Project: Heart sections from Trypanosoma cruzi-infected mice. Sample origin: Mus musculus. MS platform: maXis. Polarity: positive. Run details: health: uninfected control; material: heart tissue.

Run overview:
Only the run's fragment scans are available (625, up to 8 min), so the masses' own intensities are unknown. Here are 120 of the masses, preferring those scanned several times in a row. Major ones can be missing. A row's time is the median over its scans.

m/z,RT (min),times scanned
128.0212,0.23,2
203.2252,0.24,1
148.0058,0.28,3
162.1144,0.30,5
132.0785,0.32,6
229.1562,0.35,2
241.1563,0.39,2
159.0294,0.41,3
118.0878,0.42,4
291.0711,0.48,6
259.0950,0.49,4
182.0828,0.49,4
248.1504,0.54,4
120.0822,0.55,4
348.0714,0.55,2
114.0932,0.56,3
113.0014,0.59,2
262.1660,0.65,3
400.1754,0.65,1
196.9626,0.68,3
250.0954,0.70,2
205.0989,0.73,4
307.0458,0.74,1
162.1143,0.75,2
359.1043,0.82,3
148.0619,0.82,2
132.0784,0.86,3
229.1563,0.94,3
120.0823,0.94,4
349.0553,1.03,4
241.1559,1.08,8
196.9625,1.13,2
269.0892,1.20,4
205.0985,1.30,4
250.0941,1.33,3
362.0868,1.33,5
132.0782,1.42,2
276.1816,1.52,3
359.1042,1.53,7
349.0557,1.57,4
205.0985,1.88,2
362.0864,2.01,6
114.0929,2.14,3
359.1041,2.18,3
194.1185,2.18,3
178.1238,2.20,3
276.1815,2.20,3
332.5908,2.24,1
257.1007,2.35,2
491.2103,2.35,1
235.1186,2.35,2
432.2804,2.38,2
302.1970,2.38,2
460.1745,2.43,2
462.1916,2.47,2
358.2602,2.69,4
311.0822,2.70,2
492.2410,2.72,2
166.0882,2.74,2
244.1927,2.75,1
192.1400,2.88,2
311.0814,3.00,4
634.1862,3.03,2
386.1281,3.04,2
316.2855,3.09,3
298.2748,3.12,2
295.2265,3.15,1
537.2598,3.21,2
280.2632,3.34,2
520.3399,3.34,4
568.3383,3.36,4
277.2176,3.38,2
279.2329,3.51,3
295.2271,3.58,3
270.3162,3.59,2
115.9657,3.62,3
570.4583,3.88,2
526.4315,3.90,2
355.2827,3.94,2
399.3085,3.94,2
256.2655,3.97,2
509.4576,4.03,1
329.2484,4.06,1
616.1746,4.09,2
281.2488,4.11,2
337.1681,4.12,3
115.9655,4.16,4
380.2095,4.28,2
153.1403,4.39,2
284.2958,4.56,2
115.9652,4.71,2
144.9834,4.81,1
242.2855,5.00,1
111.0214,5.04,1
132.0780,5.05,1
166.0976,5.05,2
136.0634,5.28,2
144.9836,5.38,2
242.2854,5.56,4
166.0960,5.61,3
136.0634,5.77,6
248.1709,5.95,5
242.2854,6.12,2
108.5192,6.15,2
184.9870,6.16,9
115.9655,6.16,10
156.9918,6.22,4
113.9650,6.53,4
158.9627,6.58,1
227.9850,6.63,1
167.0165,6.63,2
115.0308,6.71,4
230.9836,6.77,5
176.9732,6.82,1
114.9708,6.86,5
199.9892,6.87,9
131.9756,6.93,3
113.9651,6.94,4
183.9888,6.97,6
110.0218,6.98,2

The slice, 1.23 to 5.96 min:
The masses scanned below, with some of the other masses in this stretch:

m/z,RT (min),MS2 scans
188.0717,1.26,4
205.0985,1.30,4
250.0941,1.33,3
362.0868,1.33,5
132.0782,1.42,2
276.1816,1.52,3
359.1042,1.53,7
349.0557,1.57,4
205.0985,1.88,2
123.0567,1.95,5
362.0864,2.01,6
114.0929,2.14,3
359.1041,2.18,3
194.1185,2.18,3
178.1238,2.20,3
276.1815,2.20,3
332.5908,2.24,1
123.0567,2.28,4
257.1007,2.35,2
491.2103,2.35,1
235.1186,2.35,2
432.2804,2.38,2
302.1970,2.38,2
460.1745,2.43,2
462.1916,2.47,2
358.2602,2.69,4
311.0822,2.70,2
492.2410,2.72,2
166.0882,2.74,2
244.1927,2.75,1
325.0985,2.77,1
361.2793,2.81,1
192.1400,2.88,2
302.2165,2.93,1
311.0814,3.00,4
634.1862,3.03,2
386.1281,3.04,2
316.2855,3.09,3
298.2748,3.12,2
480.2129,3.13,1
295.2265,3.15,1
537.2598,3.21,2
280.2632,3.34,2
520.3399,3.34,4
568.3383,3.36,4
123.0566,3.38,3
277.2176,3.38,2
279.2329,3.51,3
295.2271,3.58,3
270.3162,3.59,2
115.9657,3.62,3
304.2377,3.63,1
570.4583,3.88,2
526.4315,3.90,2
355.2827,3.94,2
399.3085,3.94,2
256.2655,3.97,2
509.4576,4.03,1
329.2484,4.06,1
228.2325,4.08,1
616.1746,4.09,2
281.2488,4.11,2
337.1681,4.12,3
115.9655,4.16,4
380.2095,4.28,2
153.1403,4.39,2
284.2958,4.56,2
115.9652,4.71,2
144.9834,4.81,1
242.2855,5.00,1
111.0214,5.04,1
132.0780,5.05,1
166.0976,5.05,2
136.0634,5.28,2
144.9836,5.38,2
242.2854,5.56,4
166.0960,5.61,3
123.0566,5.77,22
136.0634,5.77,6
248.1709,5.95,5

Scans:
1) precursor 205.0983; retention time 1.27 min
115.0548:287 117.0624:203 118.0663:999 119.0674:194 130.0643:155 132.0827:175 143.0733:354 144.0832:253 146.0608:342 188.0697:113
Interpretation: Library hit: Tryptophan; C11H12N2O2; [M+H]+; NC(Cc1c[nH]c2ccccc12)C(=O)O. Compound class: Organoheterocyclic compounds / Indoles and derivatives.
Assigned peaks:
- 115.0548 C9H7+ (loss of C2H6N2O2)
- 118.0663 C8H8N+ (piece *c1c[nH]c2ccccc12)
- 132.0827 C9H10N+ (piece *Cc1c[nH]c2ccccc12)
- 144.0832 C10H10N+ (loss of CH3NO2)
- 146.0608 C9H8NO+ (loss of C2H5NO)

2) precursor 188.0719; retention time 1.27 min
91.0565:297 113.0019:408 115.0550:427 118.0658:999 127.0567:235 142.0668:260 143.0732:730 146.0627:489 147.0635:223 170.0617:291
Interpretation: Appears at about the same time as scan 1, and the two masses fit one molecule, C11H12N2O2, as [M+H]+ there and [M+H-NH3]+ here. So this ion is probably C11H10NO2+.
Assigned peaks:
- 91.0565 C7H7+ (loss of C4H3NO2)
- 115.0550 C9H7+ (loss of C2H3NO2)
- 118.0658 C8H8N+ (loss of C3H2O2)
- 127.0567 C10H7+ (loss of CH3NO2)
- 142.0668 C10H8N+ (loss of CH2O2)
- 146.0627 C9H8NO+ (loss of C2H2O)
- 170.0617 C11H8NO+ (loss of H2O)

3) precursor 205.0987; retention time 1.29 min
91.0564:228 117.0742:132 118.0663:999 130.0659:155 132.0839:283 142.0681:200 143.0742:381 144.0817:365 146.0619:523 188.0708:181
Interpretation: Tentative: Tryptophan (C11H12N2O2, [M+H]+), NC(Cc1c[nH]c2ccccc12)C(=O)O, or a close isomer. Compound class: Organoheterocyclic compounds / Indoles and derivatives.
Assigned peaks:
- 91.0564 C7H7+ (loss of C4H6N2O2)
- 118.0663 C8H8N+ (loss of C3H5NO2)
- 130.0659 C9H8N+ (loss of C2H5NO2)
- 144.0817 C10H10N+ (loss of CH3NO2)
- 146.0619 C9H8NO+ (loss of C2H5NO)
- 188.0708 C11H10NO2+ (loss of NH3)

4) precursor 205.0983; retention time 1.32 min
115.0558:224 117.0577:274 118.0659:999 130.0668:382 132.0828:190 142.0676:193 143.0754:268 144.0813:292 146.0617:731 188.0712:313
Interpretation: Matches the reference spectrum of Tryptophan. Formula C11H12N2O2, ion [M+H]+, structure NC(Cc1c[nH]c2ccccc12)C(=O)O. Class: Organoheterocyclic compounds / Indoles and derivatives.
Assigned peaks:
- 115.0558 C9H7+ (loss of C2H6N2O2)
- 118.0659 C8H8N+ (piece *c1c[nH]c2ccccc12)
- 130.0668 C9H8N+ indolylmethyl (quinolinium)
- 132.0828 C9H10N+ (piece *Cc1c[nH]c2ccccc12)
- 142.0676 C10H8N+ (loss of CH5NO2)
- 144.0813 C10H10N+ (loss of CH3NO2)
- 146.0617 C9H8NO+ (loss of C2H5NO)
- 188.0712 C11H10NO2+ (loss of NH3)

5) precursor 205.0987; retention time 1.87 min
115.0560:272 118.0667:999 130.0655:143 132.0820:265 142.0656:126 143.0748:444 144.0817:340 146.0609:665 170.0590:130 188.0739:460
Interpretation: [M+H]+ of Tryptophan (C11H12N2O2); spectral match. NC(Cc1c[nH]c2ccccc12)C(=O)O. Class: Organoheterocyclic compounds > Indoles and derivatives.
Assigned peaks:
- 115.0560 C9H7+ (loss of C2H6N2O2)
- 118.0667 C8H8N+ (piece *c1c[nH]c2ccccc12)
- 130.0655 C9H8N+ indolylmethyl (quinolinium)
- 132.0820 C9H10N+ (piece *Cc1c[nH]c2ccccc12)
- 142.0656 C10H8N+ (loss of CH5NO2)
- 144.0817 C10H10N+ (loss of CH3NO2)
- 146.0609 C9H8NO+ (loss of C2H5NO)
- 188.0739 C11H10NO2+ (loss of NH3)

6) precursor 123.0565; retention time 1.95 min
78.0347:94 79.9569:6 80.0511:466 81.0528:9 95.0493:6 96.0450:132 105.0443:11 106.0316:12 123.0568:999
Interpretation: C6H6N2O, seen as [M+H]+; assigned to Nicotinamide, NC(=O)c1cccnc1. (p = 0.91). Likely class: Pyridines and derivatives.
Assigned peaks:
- 78.0347 C5H4N+ (loss of CH3NO)
- 80.0511 C5H6N+ (loss of HNCO)
- 96.0450 C5H6NO+ (loss of HCN)
- 123.0568 C6H7N2O+ precursor
Chance of each structure for C6H6N2O [M+H]+:
- 0.91 Nicotinamide, NC(=O)c1cccnc1
- 0.09 none of these

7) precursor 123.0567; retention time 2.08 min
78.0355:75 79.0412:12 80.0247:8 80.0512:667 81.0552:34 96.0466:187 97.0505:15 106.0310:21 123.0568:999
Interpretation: C6H6N2O, seen as [M+H]+; assigned to Nicotinamide, NC(=O)c1cccnc1. (p = 0.91). Likely class: Pyridines and derivatives.
Assigned peaks:
- 78.0355 C5H4N+ (loss of CH3NO)
- 80.0512 C5H6N+ (loss of HNCO)
- 96.0466 C5H6NO+ (loss of HCN)
- 123.0568 C6H7N2O+ precursor
Chance of each structure for C6H6N2O [M+H]+:
- 0.91 Nicotinamide, NC(=O)c1cccnc1
- 0.09 none of these

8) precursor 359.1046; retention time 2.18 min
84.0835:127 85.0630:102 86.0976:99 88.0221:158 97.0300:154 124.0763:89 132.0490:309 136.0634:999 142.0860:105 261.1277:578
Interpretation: Likely formula C11H23N2O7PS ([M+H]+, ion C11H24N2O7PS+). (p = 0.93). Likely class: Organic phosphoric acids and derivatives.
Assigned peaks:
- 86.0976 C5H12N+
- 88.0221 C3H6NS+
- 97.0300 C5H5O2+
- 124.0763 C7H10NO+
- 132.0490 C5H10NOS+
- 142.0860 C7H12NO2+
- 261.1277 C11H21N2O3S+ (loss of H3PO4)
Chance of each structure for C11H23N2O7PS [M+H]+:
- 0.50 Phosphopantetheine, CC(C)(COP(=O)(O)O)C(O)C(=O)NCCC(=O)NCCS
- 0.08 4'-Phosphopantetheine, CC(C)(COO[PH](=O)O)C(O)C(=O)NCCC(=O)NCCS
- 0.42 none of these

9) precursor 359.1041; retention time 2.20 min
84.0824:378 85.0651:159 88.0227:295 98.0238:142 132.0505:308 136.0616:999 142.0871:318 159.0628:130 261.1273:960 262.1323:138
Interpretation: Likely formula C11H23N2O7PS ([M+H]+, ion C11H24N2O7PS+). (p = 0.93). Likely class: Organic phosphoric acids and derivatives.
Assigned peaks:
- 84.0824 C5H10N+
- 85.0651 C5H9O+
- 88.0227 C3H6NS+
- 98.0238 C4H4NO2+
- 132.0505 C5H10NOS+
- 136.0616 C4H10NO4+
- 142.0871 C7H12NO2+
- 261.1273 C11H21N2O3S+ (loss of H3PO4)
Chance of each structure for C11H23N2O7PS [M+H]+:
- 0.50 Phosphopantetheine, CC(C)(COP(=O)(O)O)C(O)C(=O)NCCC(=O)NCCS
- 0.08 4'-Phosphopantetheine, CC(C)(COO[PH](=O)O)C(O)C(=O)NCCC(=O)NCCS
- 0.42 none of these

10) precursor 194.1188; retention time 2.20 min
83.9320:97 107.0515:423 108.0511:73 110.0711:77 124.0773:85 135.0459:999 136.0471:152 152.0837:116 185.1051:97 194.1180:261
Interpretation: Ion formula C11H16NO2+; adduct and structure open. (p = 1.00).
Assigned peaks:
- 107.0515 C7H7O+ (loss of C4H9NO)
- 124.0773 C7H10NO+ (loss of C4H6O)
- 135.0459 C8H7O2+ (loss of C3H9N)
- 194.1180 C11H16NO2+ precursor
Chance of each structure:
- 0.14 (4-carboxyphenyl)methyl-trimethylazanium, C[N+](C)(C)Cc1ccc(C(=O)O)cc1 as [M]+
- 0.03 2-phenyl-2-(trimethylazaniumyl)acetate, C[N+](C)(C)C(C(=O)[O-])c1ccccc1 as [M+H]+
- 0.03 C[N+](C)(C)CC(=O)c1ccc(O)cc1 as [M]+ (in silico)
- 0.80 none of these

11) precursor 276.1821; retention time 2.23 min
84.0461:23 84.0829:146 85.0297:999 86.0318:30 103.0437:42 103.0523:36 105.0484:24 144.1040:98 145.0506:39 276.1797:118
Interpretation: Fragments are those of a acylcarnitine. Mass fits CAR 6:0;O, C13H25NO5, as [M+H]+.
Assigned peaks:
- 84.0829 C5H10N+ (loss of C8H16O5)
- 85.0297 C4H5O2+ (loss of C9H21NO3)
- 144.1040 C7H14NO2+ (loss of C6H12O3)

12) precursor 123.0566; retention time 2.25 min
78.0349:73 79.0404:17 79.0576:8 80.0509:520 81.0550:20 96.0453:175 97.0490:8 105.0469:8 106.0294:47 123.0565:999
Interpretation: C6H6N2O, seen as [M+H]+; assigned to Nicotinamide, NC(=O)c1cccnc1. (p = 0.91). Likely class: Pyridines and derivatives.
Assigned peaks:
- 78.0349 C5H4N+ (loss of CH3NO)
- 80.0509 C5H6N+ (loss of HNCO)
- 96.0453 C5H6NO+ (loss of HCN)
- 106.0294 C6H4NO+ (loss of NH3)
- 123.0565 C6H7N2O+ precursor
Chance of each structure for C6H6N2O [M+H]+:
- 0.91 Nicotinamide, NC(=O)c1cccnc1
- 0.09 none of these

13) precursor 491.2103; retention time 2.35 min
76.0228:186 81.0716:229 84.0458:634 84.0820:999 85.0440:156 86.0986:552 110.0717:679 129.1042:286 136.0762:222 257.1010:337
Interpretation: Low-mass fragments fit 86.0986 C5H12N+, 84.0820 C5H10N+, 84.0458 C4H6NO+, 81.0716 C6H9+.

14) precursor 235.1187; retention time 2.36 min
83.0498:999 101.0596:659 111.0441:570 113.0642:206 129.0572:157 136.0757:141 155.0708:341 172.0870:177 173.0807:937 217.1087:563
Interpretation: Tentatively bis(2-hydroxyethyl) hexanedioate, O=C(CCCCC(=O)OCCO)OCCO (C10H18O6, [M+H]+). (p = 0.69). Likely class: Fatty Acyls.
Assigned peaks:
- 83.0498 C5H7O+ (loss of C5H12O5)
- 101.0596 C5H9O2+ (loss of C5H10O4)
- 111.0441 C6H7O2+
- 129.0572 C6H9O3+ (loss of C4H10O3)
- 155.0708 C8H11O3+
- 173.0807 C8H13O4+ (loss of C2H6O2)
- 217.1087 C10H17O5+ (loss of H2O)
Chance of each structure for C10H18O6 [M+H]+:
- 0.69 bis(2-hydroxyethyl) hexanedioate, O=C(CCCCC(=O)OCCO)OCCO
- 0.31 none of these

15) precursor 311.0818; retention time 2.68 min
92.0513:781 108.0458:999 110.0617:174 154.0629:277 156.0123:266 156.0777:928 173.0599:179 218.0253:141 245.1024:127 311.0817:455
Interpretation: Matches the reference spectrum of Sulfadimethoxine. Formula C12H14N4O4S, ion [M+H]+, structure COc1cc(NS(=O)(=O)c2ccc(N)cc2)nc(OC)n1. Class: Benzenoids / Benzene and substituted derivatives.
Assigned peaks:
- 92.0513 C6H6N+ (piece *c1ccc(N)cc1)
- 108.0458 C6H6NO+
- 154.0629 C6H8N3O2+ (piece *Nc1cc(OC)nc(OC)n1)
- 156.0123 C6H6NO2S+ (piece *S(=O)(=O)c1ccc(N)cc1)
- 156.0777 C6H10N3O2+ (piece *Nc1cc(OC)nc(OC)n1)
- 218.0253 C6H8N3O4S+ (piece *S(=O)(=O)Nc1cc(OC)nc(OC)n1)
- 311.0817 C12H15N4O4S+ precursor

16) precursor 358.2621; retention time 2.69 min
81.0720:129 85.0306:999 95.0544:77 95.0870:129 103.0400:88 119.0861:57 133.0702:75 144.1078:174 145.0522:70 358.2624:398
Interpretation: Ion formula C19H36NO5+; adduct and structure open. (p = 0.99).
Assigned peaks:
- 81.0720 C6H9+
- 85.0306 C4H5O2+
- 95.0870 C7H11+
- 103.0400 C4H7O3+
- 119.0861 C9H11+
- 145.0522 C6H9O4+
- 358.2624 C19H36NO5+ precursor

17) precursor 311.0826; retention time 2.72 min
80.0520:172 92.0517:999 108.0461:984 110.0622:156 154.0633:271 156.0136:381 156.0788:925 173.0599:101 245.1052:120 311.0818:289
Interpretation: Sulfadimethoxine, C12H14N4O4S, [M+H]+, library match (level 2). SMILES COc1cc(NS(=O)(=O)c2ccc(N)cc2)nc(OC)n1. Class: Benzenoids > Benzene and substituted derivatives.
Assigned peaks:
- 92.0517 C6H6N+ (piece *c1ccc(N)cc1)
- 108.0461 C6H6NO+
- 110.0622 C6H8NO+
- 154.0633 C6H8N3O2+ (piece *Nc1cc(OC)nc(OC)n1)
- 156.0136 C6H6NO2S+ (piece *S(=O)(=O)c1ccc(N)cc1)
- 156.0788 C6H10N3O2+ (piece *Nc1cc(OC)nc(OC)n1)
- 245.1052 C12H13N4O2+ (loss of H2O2S)
- 311.0818 C12H15N4O4S+ precursor

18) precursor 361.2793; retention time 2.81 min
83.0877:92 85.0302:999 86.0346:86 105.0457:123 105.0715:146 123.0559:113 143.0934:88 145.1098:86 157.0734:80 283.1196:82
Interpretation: Low-mass fragments fit 105.0715 C8H9+, 85.0302 C4H5O2+, 83.0877 C6H11+.

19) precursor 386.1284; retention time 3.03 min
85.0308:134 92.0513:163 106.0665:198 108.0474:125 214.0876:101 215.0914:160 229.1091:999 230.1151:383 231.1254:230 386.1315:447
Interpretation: Likely formula C18H19N5O3S ([M+H]+, ion C18H20N5O3S+). (p = 0.95).
Assigned peaks:
- 85.0308 C4H5O2+
- 92.0513 C6H6N+
- 106.0665 C7H8N+
- 214.0876 C13H12NO2+ (loss of C5H8N4OS)
- 215.0914 C14H15S+ (loss of C4H5N5O3)
- 229.1091 C12H13N4O+ (loss of C6H7NO2S)
- 231.1254 C12H15N4O+ (loss of C6H5NO2S)
- 386.1315 C18H20N5O3S+ precursor
Chance of each structure for C18H19N5O3S [M+H]+:
- 0.10 COc1cc(NS(=O)(=O)c2ccc(N)cc2)nc(N(C)c2ccccc2)n1 (in silico)
- 0.90 none of these

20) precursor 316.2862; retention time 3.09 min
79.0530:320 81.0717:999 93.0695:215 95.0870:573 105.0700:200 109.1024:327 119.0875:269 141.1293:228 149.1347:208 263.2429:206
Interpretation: Ion formula C18H38NO3+; adduct and structure open. (p = 0.99).
Assigned peaks:
- 81.0717 C6H9+
- 93.0695 C7H9+
- 95.0870 C7H11+
- 105.0700 C8H9+
- 109.1024 C8H13+
- 119.0875 C9H11+
- 141.1293 C9H17O+ (loss of C9H21NO2)
- 149.1347 C11H17+

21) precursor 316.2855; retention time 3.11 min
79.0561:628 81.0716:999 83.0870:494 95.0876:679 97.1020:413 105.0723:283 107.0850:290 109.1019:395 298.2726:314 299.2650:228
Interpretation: Ion formula C18H38NO3+; adduct and structure open. (p = 0.99).
Assigned peaks:
- 79.0561 C6H7+
- 81.0716 C6H9+
- 83.0870 C6H11+
- 95.0876 C7H11+
- 97.1020 C7H13+
- 105.0723 C8H9+
- 107.0850 C8H11+
- 109.1019 C8H13+

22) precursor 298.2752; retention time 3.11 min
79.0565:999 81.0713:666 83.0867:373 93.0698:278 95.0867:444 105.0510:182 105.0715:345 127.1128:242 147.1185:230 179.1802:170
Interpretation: Ion formula C18H36NO2+; adduct and structure open. (p = 0.97).
Assigned peaks:
- 79.0565 C6H7+
- 81.0713 C6H9+
- 83.0867 C6H11+
- 93.0698 C7H9+
- 95.0867 C7H11+
- 105.0715 C8H9+
- 127.1128 C8H15O+ (loss of C10H21NO)
- 147.1185 C11H15+
- 179.1802 C13H23+ (loss of C5H13NO2)

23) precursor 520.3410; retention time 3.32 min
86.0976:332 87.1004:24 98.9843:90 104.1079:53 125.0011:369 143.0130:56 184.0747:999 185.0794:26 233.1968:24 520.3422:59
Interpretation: Fragments are those of a lysophosphatidylcholine. Mass fits LPC 18:2, C26H50NO7P, as [M+H]+. Double-bond position and branching are not determined.
Assigned peaks:
- 86.0976 C5H12N+
- 98.9843 H4O4P+
- 104.1079 C5H14NO+
- 125.0011 C2H6O4P+
- 184.0747 C5H15NO4P+
- 520.3422 C26H51NO7P+ precursor

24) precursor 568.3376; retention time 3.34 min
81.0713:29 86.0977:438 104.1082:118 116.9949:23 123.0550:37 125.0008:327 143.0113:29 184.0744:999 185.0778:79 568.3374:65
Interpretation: [M+H]+ of LPC 22:6, C30H50NO7P (rule-based lipid annotation).
Assigned peaks:
- 86.0977 C5H12N+
- 104.1082 C5H14NO+
- 125.0008 C2H6O4P+
- 184.0744 C5H15NO4P+

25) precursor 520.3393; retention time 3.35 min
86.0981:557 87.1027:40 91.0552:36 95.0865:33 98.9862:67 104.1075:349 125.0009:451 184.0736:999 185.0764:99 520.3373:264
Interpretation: Lipid: LPC 18:2 (C26H50NO7P, [M+H]+).
Assigned peaks:
- 86.0981 C5H12N+
- 98.9862 H4O4P+
- 104.1075 C5H14NO+
- 125.0009 C2H6O4P+
- 184.0736 C5H15NO4P+

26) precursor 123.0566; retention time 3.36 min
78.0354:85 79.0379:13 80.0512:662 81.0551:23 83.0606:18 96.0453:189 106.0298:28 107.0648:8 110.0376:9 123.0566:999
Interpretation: C6H6N2O, seen as [M+H]+; assigned to Nicotinamide, NC(=O)c1cccnc1. (p = 0.90). Likely class: Pyridines and derivatives.
Assigned peaks:
- 78.0354 C5H4N+ (loss of CH3NO)
- 80.0512 C5H6N+ (loss of HNCO)
- 96.0453 C5H6NO+ (loss of HCN)
- 106.0298 C6H4NO+ (loss of NH3)
- 123.0566 C6H7N2O+ precursor
Chance of each structure for C6H6N2O [M+H]+:
- 0.90 Nicotinamide, NC(=O)c1cccnc1
- 0.10 none of these

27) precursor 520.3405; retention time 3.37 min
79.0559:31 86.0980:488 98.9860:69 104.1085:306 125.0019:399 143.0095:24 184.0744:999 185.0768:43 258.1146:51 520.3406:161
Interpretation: lysophosphatidylcholine; LPC 18:2; C26H50NO7P; [M+H]+.
Assigned peaks:
- 86.0980 C5H12N+
- 98.9860 H4O4P+
- 104.1085 C5H14NO+
- 125.0019 C2H6O4P+
- 184.0744 C5H15NO4P+
- 520.3406 C26H51NO7P+ precursor

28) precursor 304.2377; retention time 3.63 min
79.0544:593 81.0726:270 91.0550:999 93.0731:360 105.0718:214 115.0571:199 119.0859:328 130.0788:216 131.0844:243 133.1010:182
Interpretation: No confident match or formula.

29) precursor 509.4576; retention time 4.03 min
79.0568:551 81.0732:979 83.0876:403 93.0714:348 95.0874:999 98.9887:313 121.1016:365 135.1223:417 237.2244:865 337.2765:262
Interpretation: Best ion formula, uncertain: C32H61O4+. Much of the strong signal is not assigned to this ion.

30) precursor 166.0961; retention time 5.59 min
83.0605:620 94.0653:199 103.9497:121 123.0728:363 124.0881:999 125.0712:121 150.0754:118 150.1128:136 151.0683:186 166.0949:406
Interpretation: Likely formula C8H11N3O ([M+H]+, ion C8H12N3O+). A better scan would help confirm this. (p = 0.81).
Assigned peaks:
- 83.0605 C4H7N2+ (loss of C4H5NO)
- 94.0653 C6H8N+ (loss of C2H4N2O)
- 124.0881 C6H10N3+ (loss of C2H2O)
- 125.0712 C6H9N2O+ (loss of C2H3N)

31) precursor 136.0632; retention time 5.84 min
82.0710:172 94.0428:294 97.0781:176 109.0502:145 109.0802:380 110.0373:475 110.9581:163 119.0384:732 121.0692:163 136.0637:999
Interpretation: Ion formula C5H6N5+; adduct and structure open. A better scan would help confirm this. Much of the strong signal is not assigned to this ion.

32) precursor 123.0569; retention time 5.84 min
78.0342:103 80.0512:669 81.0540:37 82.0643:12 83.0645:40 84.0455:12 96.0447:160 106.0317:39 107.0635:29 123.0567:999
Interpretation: Losses from the precursor: HNCO to 80.0512. Low-mass fragments fit 80.0512 C5H6N+.

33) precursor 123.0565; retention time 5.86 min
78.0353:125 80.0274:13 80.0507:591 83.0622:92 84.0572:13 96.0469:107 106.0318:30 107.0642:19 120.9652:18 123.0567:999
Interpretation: [M+H]+ of C6H6N2O, probably Nicotinamide, NC(=O)c1cccnc1. (p = 0.88). Likely class: Pyridines and derivatives.
Assigned peaks:
- 78.0353 C5H4N+ (loss of CH3NO)
- 80.0507 C5H6N+ (loss of HNCO)
- 123.0567 C6H7N2O+ precursor
Chance of each structure for C6H6N2O [M+H]+:
- 0.88 Nicotinamide, NC(=O)c1cccnc1
- 0.12 none of these

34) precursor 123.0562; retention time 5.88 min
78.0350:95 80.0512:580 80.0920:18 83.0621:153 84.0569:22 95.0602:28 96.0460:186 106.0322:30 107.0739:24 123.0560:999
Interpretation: [M+H]+ of C6H6N2O, probably Nicotinamide, NC(=O)c1cccnc1. (p = 0.88). Likely class: Pyridines and derivatives.
Assigned peaks:
- 78.0350 C5H4N+ (loss of CH3NO)
- 80.0512 C5H6N+ (loss of HNCO)
- 95.0602 C5H7N2+ (loss of CO)
- 96.0460 C5H6NO+ (loss of HCN)
- 123.0560 C6H7N2O+ precursor
Chance of each structure for C6H6N2O [M+H]+:
- 0.88 Nicotinamide, NC(=O)c1cccnc1
- 0.12 none of these

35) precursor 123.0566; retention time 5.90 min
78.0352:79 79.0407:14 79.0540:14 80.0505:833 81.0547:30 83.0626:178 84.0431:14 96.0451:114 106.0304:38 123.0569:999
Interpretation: [M+H]+ of C6H6N2O, probably Nicotinamide, NC(=O)c1cccnc1. (p = 0.88). Likely class: Pyridines and derivatives.
Assigned peaks:
- 78.0352 C5H4N+ (loss of CH3NO)
- 80.0505 C5H6N+ (loss of HNCO)
- 96.0451 C5H6NO+ (loss of HCN)
- 106.0304 C6H4NO+ (loss of NH3)
- 123.0569 C6H7N2O+ precursor
Chance of each structure for C6H6N2O [M+H]+:
- 0.88 Nicotinamide, NC(=O)c1cccnc1
- 0.12 none of these

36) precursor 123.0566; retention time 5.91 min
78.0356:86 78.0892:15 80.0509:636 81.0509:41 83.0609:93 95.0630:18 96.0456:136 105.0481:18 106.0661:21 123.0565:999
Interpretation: [M+H]+ of C6H6N2O, probably Nicotinamide, NC(=O)c1cccnc1. (p = 0.88). Likely class: Pyridines and derivatives.
Assigned peaks:
- 78.0356 C5H4N+ (loss of CH3NO)
- 80.0509 C5H6N+ (loss of HNCO)
- 96.0456 C5H6NO+ (loss of HCN)
- 123.0565 C6H7N2O+ precursor
Chance of each structure for C6H6N2O [M+H]+:
- 0.88 Nicotinamide, NC(=O)c1cccnc1
- 0.12 none of these

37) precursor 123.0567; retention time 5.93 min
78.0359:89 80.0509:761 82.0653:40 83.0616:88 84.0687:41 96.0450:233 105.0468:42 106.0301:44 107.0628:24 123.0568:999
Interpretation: [M+H]+ of C6H6N2O, probably Nicotinamide, NC(=O)c1cccnc1. (p = 0.89). Likely class: Pyridines and derivatives.
Assigned peaks:
- 78.0359 C5H4N+ (loss of CH3NO)
- 80.0509 C5H6N+ (loss of HNCO)
- 96.0450 C5H6NO+ (loss of HCN)
- 105.0468 C6H5N2+ (loss of H2O)
- 106.0301 C6H4NO+ (loss of NH3)
- 123.0568 C6H7N2O+ precursor
Chance of each structure for C6H6N2O [M+H]+:
- 0.89 Nicotinamide, NC(=O)c1cccnc1
- 0.11 none of these

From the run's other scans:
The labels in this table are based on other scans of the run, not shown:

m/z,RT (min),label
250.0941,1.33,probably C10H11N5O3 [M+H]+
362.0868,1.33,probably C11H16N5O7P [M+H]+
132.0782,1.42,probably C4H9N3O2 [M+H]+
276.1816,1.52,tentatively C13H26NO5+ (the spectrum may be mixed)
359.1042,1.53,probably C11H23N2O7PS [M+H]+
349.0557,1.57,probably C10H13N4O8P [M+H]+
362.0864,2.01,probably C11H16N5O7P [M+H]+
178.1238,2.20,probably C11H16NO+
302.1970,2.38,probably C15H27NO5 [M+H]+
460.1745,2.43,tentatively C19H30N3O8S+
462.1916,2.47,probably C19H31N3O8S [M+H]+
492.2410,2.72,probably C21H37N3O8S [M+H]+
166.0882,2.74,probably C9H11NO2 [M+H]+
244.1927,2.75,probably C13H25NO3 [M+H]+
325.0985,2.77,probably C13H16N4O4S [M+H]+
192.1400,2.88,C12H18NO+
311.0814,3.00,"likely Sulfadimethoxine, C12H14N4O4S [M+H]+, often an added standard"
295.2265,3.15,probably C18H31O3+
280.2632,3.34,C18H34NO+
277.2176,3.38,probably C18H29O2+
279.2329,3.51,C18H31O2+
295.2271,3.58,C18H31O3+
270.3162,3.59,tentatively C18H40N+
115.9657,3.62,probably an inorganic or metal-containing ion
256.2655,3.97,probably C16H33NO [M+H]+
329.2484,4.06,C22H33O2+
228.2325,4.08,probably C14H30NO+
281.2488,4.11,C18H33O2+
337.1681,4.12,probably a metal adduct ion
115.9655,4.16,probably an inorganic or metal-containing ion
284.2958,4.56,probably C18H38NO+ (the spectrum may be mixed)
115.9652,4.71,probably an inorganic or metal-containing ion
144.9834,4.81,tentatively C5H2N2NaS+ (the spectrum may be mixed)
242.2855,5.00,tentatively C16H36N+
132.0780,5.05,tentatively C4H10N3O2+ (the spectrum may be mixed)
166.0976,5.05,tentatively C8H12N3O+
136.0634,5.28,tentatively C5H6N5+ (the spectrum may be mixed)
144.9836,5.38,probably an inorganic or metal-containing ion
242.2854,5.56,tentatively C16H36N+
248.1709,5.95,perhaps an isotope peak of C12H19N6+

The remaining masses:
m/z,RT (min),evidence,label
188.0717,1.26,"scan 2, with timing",probably [M+H-NH3]+ of the molecule that gives 205.0985 (putatively Tryptophan)
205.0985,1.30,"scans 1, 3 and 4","putatively Tryptophan, C11H12N2O2 [M+H]+"
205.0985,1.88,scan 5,"putatively Tryptophan, C11H12N2O2 [M+H]+"
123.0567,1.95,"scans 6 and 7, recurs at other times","Nicotinamide, C6H6N2O [M+H]+ (perhaps background, or a peak's tail)"
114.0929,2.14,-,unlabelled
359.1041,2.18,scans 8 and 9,probably C11H23N2O7PS [M+H]+
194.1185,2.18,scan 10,C11H16NO2+
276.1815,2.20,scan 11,"CAR 6:0;O, C13H25NO5 [M+H]+"
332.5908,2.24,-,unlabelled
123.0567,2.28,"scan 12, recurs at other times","Nicotinamide, C6H6N2O [M+H]+ (perhaps background, or a peak's tail)"
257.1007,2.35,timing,"probably [M+Na]+ of the molecule that gives 235.1186 (tentatively bis(2-hydroxyethyl) hexanedioate), usually a lab contaminant"
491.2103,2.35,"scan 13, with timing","probably [2M+Na]+ of the molecule that gives 235.1186 (tentatively bis(2-hydroxyethyl) hexanedioate), usually a lab contaminant"
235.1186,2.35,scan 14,"tentatively bis(2-hydroxyethyl) hexanedioate, C10H18O6 [M+H]+, usually a lab contaminant"
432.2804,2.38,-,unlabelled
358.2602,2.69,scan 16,C19H36NO5+
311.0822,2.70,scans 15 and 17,"putatively Sulfadimethoxine, C12H14N4O4S [M+H]+, often an added standard"
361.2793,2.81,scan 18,unlabelled
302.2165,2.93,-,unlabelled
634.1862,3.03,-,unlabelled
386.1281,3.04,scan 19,probably C18H19N5O3S [M+H]+
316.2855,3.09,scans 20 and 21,C18H38NO3+
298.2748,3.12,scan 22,C18H36NO2+
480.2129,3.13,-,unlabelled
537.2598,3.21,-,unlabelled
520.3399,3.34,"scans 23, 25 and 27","LPC 18:2, C26H50NO7P [M+H]+"
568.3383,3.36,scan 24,"LPC 22:6, C30H50NO7P [M+H]+"
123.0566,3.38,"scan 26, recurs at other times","Nicotinamide, C6H6N2O [M+H]+ (perhaps background, or a peak's tail)"
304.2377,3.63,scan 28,unlabelled
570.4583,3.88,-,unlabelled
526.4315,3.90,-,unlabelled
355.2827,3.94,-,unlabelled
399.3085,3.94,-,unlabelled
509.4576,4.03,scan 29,tentatively C32H61O4+ (the spectrum may be mixed)
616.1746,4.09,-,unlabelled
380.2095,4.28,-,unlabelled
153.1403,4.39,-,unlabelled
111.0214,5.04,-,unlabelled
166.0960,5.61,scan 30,probably C8H11N3O [M+H]+
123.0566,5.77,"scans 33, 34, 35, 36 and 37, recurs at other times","likely Nicotinamide, C6H6N2O [M+H]+ (perhaps background, or a peak's tail)"
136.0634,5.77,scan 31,probably C5H6N5+ (the spectrum may be mixed)

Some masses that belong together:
- At 1.30 min, 2 masses probably come from one molecule, putatively Tryptophan (C11H12N2O2): 205.0985 [M+H]+ and 188.0717 [M+H-NH3]+.
- At 2.35 min, 3 masses probably come from one molecule, tentatively bis(2-hydroxyethyl) hexanedioate (C10H18O6), usually a lab contaminant: 235.1186 [M+H]+, 257.1007 [M+Na]+ and 491.2103 [2M+Na]+.